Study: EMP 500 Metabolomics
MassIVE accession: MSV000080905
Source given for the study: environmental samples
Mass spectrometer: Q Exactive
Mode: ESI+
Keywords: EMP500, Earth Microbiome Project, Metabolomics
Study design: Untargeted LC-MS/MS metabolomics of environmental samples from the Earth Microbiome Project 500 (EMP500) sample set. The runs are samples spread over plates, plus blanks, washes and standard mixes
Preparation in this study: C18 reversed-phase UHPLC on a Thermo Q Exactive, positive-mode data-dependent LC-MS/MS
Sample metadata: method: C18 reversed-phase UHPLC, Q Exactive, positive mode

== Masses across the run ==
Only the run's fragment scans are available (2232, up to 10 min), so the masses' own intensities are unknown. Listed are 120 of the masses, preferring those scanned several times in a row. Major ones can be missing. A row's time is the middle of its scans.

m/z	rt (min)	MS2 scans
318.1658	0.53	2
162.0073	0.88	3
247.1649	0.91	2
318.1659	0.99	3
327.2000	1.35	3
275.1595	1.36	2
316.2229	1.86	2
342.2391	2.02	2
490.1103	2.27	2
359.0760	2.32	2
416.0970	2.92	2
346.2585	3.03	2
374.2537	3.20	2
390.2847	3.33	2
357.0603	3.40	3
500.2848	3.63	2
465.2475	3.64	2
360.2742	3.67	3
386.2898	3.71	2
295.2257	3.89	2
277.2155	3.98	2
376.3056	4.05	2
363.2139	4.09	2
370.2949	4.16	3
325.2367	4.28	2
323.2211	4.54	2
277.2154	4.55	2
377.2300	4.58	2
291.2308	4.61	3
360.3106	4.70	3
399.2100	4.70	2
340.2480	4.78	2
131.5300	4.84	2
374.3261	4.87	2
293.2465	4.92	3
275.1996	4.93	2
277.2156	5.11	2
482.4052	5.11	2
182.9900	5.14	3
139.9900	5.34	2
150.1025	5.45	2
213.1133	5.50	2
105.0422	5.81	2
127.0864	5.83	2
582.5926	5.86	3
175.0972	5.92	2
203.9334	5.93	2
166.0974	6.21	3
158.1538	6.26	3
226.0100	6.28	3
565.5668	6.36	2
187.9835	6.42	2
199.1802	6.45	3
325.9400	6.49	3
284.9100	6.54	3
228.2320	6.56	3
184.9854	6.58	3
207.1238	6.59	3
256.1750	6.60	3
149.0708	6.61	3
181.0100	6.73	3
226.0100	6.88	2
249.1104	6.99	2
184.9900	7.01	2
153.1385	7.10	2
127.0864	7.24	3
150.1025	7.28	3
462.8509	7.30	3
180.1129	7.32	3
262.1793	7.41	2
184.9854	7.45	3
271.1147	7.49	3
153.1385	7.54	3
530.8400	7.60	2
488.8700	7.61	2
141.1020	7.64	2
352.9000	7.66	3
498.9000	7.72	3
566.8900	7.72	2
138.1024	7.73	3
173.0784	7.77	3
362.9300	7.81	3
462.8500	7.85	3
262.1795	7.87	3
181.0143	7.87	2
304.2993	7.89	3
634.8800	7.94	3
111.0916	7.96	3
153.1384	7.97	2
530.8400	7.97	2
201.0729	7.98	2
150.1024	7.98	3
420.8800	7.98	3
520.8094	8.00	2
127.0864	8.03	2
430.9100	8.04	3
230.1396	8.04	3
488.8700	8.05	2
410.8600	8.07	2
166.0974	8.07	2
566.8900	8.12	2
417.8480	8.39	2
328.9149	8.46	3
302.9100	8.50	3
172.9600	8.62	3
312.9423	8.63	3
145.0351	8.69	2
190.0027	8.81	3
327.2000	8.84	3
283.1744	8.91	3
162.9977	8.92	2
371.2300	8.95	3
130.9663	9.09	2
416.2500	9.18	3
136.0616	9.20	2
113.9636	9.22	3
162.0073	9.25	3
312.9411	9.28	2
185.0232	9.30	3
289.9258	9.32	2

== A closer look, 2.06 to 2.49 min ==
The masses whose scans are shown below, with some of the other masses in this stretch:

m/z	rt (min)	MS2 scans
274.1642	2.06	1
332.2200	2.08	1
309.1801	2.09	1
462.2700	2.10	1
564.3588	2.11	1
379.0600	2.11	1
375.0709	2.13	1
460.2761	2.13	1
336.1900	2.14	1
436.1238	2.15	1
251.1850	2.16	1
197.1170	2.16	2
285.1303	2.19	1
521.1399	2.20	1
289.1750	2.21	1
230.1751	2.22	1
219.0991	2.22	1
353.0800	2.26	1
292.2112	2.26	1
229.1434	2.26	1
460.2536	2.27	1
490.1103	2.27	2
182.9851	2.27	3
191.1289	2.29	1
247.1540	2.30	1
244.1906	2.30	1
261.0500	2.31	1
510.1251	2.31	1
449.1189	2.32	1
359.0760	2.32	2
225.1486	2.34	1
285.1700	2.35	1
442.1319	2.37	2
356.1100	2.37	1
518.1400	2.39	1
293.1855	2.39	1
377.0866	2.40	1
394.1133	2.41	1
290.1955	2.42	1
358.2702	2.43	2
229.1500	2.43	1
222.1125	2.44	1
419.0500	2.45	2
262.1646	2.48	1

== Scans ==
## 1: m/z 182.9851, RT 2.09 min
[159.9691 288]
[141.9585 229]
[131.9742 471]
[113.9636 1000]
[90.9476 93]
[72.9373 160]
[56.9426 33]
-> Likely inorganic or metal-containing ion. Confidence 0.80.

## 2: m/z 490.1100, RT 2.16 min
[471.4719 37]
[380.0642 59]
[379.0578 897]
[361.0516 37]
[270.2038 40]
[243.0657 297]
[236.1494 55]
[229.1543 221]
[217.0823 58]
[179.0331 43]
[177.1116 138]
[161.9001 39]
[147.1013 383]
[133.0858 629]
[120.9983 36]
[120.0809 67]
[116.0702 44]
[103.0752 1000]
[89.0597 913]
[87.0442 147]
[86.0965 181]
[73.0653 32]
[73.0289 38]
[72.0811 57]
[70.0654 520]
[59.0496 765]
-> By mass alone: 120.0809 C8H10N+, 89.0597 C4H9O2+, 87.0442 C4H7O2+, 86.0965 C5H12N+, 72.0811 C4H10N+, 70.0654 C4H8N+, 59.0496 C3H7O+. Ranked ion formulas (unconfirmed): C18H24N3O11S+, score 0.11.

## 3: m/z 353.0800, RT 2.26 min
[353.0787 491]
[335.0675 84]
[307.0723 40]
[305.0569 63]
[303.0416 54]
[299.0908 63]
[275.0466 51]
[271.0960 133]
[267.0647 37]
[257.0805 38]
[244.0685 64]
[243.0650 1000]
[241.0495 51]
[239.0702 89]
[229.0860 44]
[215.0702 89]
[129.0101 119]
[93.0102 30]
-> Ranked ion formulas (unconfirmed): C17H18ClO6+, score 0.11.

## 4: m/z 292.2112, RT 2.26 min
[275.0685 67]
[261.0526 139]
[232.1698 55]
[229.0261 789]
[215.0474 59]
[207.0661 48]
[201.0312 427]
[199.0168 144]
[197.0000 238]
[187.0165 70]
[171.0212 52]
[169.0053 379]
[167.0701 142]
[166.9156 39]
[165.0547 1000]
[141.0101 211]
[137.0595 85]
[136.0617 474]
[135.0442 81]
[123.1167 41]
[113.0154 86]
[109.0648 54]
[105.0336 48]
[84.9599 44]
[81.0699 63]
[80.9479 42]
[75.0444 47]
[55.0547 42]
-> Composition C14H30NO5+; not identified further. This scan alone may not settle the call. Much of the strong signal is not assigned to this ion.

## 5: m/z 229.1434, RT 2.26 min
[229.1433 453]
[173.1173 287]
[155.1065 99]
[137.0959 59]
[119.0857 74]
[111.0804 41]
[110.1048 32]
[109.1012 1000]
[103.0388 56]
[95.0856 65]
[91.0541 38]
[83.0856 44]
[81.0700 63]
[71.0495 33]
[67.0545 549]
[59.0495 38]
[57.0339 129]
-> Likely formula C12H20O4 ([M+H]+, ion C12H21O4+). Confidence 0.96.
Peak assignments: 57.0339 C3H5O+ (C9H16O3 lost) | 67.0545 C5H7+ (C7H14O4 lost) | 81.0700 C6H9+ (C6H12O4 lost) | 83.0856 C6H11+ (C6H10O4 lost) | 95.0856 C7H11+ (C5H10O4 lost) | 103.0388 C4H7O3+ (C8H14O lost) | 109.1012 C8H13+ (C4H8O4 lost) | 111.0804 C7H11O+ (C5H10O3 lost) | 119.0857 C9H11+ | 137.0959 C9H13O+ (C3H8O3 lost) | 155.1065 C9H15O2+ (C3H6O2 lost) | 173.1173 C9H17O3+ (C3H4O lost) | 229.1433 C12H21O4+ (precursor)

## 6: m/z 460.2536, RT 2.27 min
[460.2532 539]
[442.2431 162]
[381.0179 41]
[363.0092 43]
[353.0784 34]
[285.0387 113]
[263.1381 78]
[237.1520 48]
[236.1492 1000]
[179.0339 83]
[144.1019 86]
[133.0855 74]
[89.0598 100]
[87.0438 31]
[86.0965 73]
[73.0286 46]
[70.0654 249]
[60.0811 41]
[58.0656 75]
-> Losses from the precursor: H2O to 442.2431. Ranked ion formulas (unconfirmed): C22H38NO9+, score 0.84. Assuming C22H38NO9+: fragment formulas: 442.2431 C22H36NO8+, 236.1492 C10H22NO5+, 179.0339 C9H7O4+, 144.1019 C7H14NO2+, 133.0855 C6H13O3+, 89.0598 C4H9O2+, 86.0965 C5H12N+, 73.0286 C3H5O2+, 70.0654 C4H8N+, 60.0811 C3H10N+, 58.0656 C3H8N+.

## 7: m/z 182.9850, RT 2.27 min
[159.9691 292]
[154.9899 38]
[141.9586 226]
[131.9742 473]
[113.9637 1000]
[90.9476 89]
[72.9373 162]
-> Likely inorganic or metal-containing ion. Confidence 0.80.

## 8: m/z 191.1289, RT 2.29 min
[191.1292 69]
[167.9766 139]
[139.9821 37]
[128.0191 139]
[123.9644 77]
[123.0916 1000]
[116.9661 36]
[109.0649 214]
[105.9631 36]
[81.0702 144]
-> Ion formula probably C10H15N4+. This spectrum alone may not be enough to confirm it. Confidence 0.79.
Possible structures for C10H14N4 [M+H]+ (probability): 47% 1-(4-imidazol-1-ylbutyl)imidazole, c1cn(CCCCn2ccnc2)cn1 | 4% 2-[4-(1H-imidazol-2-yl)butyl]-1H-imidazole, c1c[nH]c(CCCCc2ncc[nH]2)n1 | 49% something else
Peak assignments: 81.0702 C6H9+ (C4H6N4 lost) | 123.0916 C7H11N2+ (C3H4N2 lost) | 191.1292 C10H15N4+ (precursor)

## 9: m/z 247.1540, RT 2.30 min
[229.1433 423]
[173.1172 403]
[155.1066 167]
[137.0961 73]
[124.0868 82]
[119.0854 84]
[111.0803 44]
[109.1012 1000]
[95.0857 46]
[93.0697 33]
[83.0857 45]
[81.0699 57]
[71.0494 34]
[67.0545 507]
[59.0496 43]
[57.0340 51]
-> A weak lead: MG 9:1;O, C12H22O5, [M+H]+. Confidence 0.61.
Peak assignments: 57.0340 C3H5O+ (C9H18O4 lost) | 59.0496 C3H7O+ (C9H16O4 lost) | 67.0545 C5H7+ (C7H16O5 lost) | 81.0699 C6H9+ (C6H14O5 lost) | 83.0857 C6H11+ (C6H12O5 lost) | 95.0857 C7H11+ (C5H12O5 lost) | 109.1012 C8H13+ (C4H10O5 lost) | 111.0803 C7H11O+ (C5H12O4 lost) | 119.0854 C9H11+ | 137.0961 C9H13O+ | 155.1066 C9H15O2+ (C3H8O3 lost) | 173.1172 C9H17O3+ (C3H6O2 lost) | 229.1433 C12H21O4+ (H2O lost)

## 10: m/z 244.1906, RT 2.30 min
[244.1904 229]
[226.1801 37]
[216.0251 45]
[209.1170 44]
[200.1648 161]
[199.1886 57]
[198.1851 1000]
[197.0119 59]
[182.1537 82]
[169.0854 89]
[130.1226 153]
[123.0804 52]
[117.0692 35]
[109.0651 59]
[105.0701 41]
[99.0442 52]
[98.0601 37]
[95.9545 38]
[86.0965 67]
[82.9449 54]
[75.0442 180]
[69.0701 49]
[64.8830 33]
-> Likely formula C13H25NO3 ([M+H]+, ion C13H26NO3+). Confidence 0.97.
Peak assignments: 69.0701 C5H9+ (C8H17NO3 lost) | 75.0442 C3H7O2+ (C10H19NO lost) | 86.0965 C5H12N+ (C8H14O3 lost) | 99.0442 C5H7O2+ (C8H19NO lost) | 105.0701 C8H9+ | 109.0651 C7H9O+ | 123.0804 C8H11O+ | 130.1226 C7H16NO+ (C6H10O2 lost) | 182.1537 C11H20NO+ (C2H6O2 lost) | 198.1851 C12H24NO+ (CH2O2 lost) | 200.1648 C11H22NO2+ (C2H4O lost) | 244.1904 C13H26NO3+ (precursor)

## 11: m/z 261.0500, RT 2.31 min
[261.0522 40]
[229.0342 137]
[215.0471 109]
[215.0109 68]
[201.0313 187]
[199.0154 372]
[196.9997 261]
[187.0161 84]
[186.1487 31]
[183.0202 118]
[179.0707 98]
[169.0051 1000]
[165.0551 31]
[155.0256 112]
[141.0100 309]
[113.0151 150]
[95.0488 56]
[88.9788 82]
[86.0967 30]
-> Ranked ion formulas (unconfirmed): C10H14O6P+, score 0.18.

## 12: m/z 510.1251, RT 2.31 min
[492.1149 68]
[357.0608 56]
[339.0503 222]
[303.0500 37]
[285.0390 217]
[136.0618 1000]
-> No confident match or formula.

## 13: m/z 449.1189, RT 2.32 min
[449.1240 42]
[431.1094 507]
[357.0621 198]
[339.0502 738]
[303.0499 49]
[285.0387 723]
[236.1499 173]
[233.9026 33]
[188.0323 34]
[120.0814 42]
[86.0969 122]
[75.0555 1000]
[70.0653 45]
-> Losses from the precursor: H2O to 431.1094. Ranked ion formulas (unconfirmed): C20H21N2O10+, score 0.66; C21H25N2O5S2+, score 0.25. Top candidate: [M+H]+ of C20H20N2O10. Assuming C20H21N2O10+: assigned ions: 431.1094 C20H19N2O9+, 357.0621 C18H13O8+, 339.0502 C18H11O7+, 303.0499 C15H11O7+, 285.0387 C15H9O6+, 120.0814 C8H10N+, 86.0969 C5H12N+, 75.0555 C2H7N2O+, 70.0653 C4H8N+.

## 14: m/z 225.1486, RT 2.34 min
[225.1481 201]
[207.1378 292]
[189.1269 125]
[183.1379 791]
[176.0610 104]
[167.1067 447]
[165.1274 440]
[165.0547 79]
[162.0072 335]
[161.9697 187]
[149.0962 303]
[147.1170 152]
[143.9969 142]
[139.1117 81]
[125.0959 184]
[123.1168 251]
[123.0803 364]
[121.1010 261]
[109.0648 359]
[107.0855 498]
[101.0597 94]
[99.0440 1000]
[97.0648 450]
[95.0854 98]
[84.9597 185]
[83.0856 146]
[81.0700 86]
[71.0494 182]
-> Likely formula C13H20O3 ([M+H]+, ion C13H21O3+). Confidence 0.91.
Peak assignments: 71.0494 C4H7O+ (C9H14O2 lost) | 81.0700 C6H9+ (C7H12O3 lost) | 83.0856 C6H11+ (C7H10O3 lost) | 95.0854 C7H11+ (C6H10O3 lost) | 97.0648 C6H9O+ (C7H12O2 lost) | 99.0440 C5H7O2+ (C8H14O lost) | 101.0597 C5H9O2+ (C8H12O lost) | 107.0855 C8H11+ (C5H10O3 lost) | 109.0648 C7H9O+ (C6H12O2 lost) | 121.1010 C9H13+ (C4H8O3 lost) | 123.0803 C8H11O+ (C5H10O2 lost) | 123.1168 C9H15+ (C4H6O3 lost) | 125.0959 C8H13O+ (C5H8O2 lost) | 139.1117 C9H15O+ (C4H6O2 lost) | 147.1170 C11H15+ (C2H6O3 lost) | 149.0962 C10H13O+ (C3H8O2 lost) | 165.1274 C11H17O+ (C2H4O2 lost) | 167.1067 C10H15O2+ (C3H6O lost) | 183.1379 C11H19O2+ (C2H2O lost) | 189.1269 C13H17O+ (2 H2O lost) | 207.1378 C13H19O2+ (H2O lost) | 225.1481 C13H21O3+ (precursor)

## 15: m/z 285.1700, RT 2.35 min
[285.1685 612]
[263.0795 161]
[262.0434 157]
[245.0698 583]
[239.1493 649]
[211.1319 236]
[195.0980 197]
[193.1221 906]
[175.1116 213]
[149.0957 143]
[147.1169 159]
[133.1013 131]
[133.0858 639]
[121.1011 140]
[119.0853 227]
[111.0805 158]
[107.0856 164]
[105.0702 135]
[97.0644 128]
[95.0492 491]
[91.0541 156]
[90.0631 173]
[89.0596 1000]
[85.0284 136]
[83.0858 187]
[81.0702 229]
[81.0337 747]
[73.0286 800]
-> By mass alone: 147.1169 C11H15+, 133.1013 C10H13+, 121.1011 C9H13+, 119.0853 C9H11+, 107.0856 C8H11+, 105.0702 C8H9+, 91.0541 C7H7+, 89.0596 C4H9O2+, 85.0284 C4H5O2+, 83.0858 C6H11+, 81.0702 C6H9+, 73.0286 C3H5O2+.

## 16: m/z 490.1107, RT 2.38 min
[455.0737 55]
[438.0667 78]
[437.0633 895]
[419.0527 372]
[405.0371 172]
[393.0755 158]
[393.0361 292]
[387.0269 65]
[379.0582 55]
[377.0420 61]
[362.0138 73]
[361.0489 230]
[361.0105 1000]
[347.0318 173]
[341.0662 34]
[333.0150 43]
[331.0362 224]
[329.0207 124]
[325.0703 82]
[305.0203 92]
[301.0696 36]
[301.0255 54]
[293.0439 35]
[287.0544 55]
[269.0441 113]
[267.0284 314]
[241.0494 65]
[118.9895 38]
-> Ion formula probably C20H25ClNO11+. Confidence 0.51.
Peak assignments: 241.0494 C14H9O4+ | 269.0441 C15H9O5+ | 287.0544 C9H16ClO8+ | 329.0207 C17H10ClO5+ | 331.0362 C17H12ClO5+ | 347.0318 C17H12ClO6+ | 361.0105 C17H10ClO7+ | 361.0489 C18H14ClO6+ | 377.0420 C18H14ClO7+ | 379.0582 C18H16ClO7+ | 387.0269 C19H12ClO7+ | 393.0361 C18H14ClO8+ | 393.0755 C19H18ClO7+ | 405.0371 C19H14ClO8+ | 419.0527 C20H16ClO8+ | 437.0633 C20H18ClO9+ (2 H2O + NH3 lost) | 455.0737 C20H20ClO10+ (H2O + NH3 lost)

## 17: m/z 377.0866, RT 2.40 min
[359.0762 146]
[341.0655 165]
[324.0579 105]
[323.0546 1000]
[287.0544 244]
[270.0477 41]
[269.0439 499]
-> Tentatively Conprotocetraric acid, Cc1cc(O)c(CO)c2c1C(=O)Oc1c(CO)c(O)c(C(=O)O)c(C)c1O2 (C18H16O9, [M+H]+). Confidence 0.69. Class: Depsides and depsidones.
Possible structures for C18H16O9 [M+H]+ (probability): 69% Conprotocetraric acid, Cc1cc(O)c(CO)c2c1C(=O)Oc1c(CO)c(O)c(C(=O)O)c(C)c1O2 | 31% something else
Peak assignments: 269.0439 C15H9O5+ (C3H8O4 lost) | 287.0544 C15H11O6+ (C3H6O3 lost) | 323.0546 C18H11O6+ (3 H2O lost) | 341.0655 C18H13O7+ (2 H2O lost) | 359.0762 C18H15O8+ (H2O lost)

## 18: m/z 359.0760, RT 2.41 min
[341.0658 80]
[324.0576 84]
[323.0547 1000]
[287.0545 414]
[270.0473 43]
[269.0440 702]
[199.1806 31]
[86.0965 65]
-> Elutes with scan 17, and together they fit one molecule, C18H16O9, as [M+H]+ there and [M+H-H2O]+ here. That would make the ion C18H15O8+.
Peak assignments: 269.0440 C15H9O5+ (C3H6O3 lost) | 287.0545 C15H11O6+ (C3H4O2 lost) | 323.0547 C18H11O6+ (2 H2O lost) | 341.0658 C18H13O7+ (H2O lost)

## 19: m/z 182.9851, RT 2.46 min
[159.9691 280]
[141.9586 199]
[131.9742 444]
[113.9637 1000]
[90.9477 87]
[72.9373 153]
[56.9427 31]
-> Likely inorganic or metal-containing ion. Confidence 0.80.

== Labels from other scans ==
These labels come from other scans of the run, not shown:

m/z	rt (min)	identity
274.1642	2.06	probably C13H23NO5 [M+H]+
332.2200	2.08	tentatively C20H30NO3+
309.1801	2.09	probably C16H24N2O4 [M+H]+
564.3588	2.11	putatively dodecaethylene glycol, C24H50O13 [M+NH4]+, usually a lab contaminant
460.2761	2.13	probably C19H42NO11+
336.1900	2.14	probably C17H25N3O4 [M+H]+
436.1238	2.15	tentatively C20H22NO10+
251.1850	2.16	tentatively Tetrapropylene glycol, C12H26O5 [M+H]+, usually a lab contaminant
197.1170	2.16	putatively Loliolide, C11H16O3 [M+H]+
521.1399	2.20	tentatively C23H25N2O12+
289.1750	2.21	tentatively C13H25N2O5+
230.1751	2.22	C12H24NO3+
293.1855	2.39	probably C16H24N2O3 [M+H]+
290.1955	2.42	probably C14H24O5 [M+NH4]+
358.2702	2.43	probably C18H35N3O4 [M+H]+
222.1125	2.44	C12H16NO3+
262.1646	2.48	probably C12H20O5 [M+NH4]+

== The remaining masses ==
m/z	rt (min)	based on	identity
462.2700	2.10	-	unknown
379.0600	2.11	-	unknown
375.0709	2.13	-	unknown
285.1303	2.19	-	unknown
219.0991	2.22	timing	probably [M+Na]+ of the molecule that gives 197.1170 (putatively Loliolide)
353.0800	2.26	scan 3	unknown
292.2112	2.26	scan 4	probably C14H30NO5+ (the spectrum may be mixed)
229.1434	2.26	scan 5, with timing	probably [M+H-H2O]+ of the molecule that gives 247.1540 (tentatively MG 9:1;O)
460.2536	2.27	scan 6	unknown
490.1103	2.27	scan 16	tentatively C20H25ClNO11+
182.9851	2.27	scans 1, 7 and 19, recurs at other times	probably an inorganic or metal-containing ion (perhaps background, or a peak's tail)
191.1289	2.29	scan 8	tentatively C10H15N4+
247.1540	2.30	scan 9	tentatively MG 9:1;O, C12H22O5 [M+H]+
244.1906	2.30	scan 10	probably C13H25NO3 [M+H]+
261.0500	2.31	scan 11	unknown
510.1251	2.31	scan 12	unknown
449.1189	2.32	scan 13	unknown
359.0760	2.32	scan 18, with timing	probably [M+H-H2O]+ of the molecule that gives 377.0866 (tentatively Conprotocetraric acid)
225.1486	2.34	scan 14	probably C13H20O3 [M+H]+
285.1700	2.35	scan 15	unknown
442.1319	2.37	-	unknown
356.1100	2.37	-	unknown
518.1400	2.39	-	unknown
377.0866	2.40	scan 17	tentatively Conprotocetraric acid, C18H16O9 [M+H]+
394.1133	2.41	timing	probably [M+NH4]+ of the molecule that gives 377.0866 (tentatively Conprotocetraric acid)
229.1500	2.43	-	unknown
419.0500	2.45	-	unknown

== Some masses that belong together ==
- At 2.16 min, 2 masses probably come from one molecule, putatively Loliolide (C11H16O3): 197.1170 [M+H]+ and 219.0991 [M+Na]+.
- At 2.30 min, 2 masses probably come from one molecule, tentatively MG 9:1;O (C12H22O5): 247.1540 [M+H]+ and 229.1434 [M+H-H2O]+.
- At 2.40 min, 3 masses probably come from one molecule, tentatively Conprotocetraric acid (C18H16O9): 377.0866 [M+H]+, 394.1133 [M+NH4]+ and 359.0760 [M+H-H2O]+.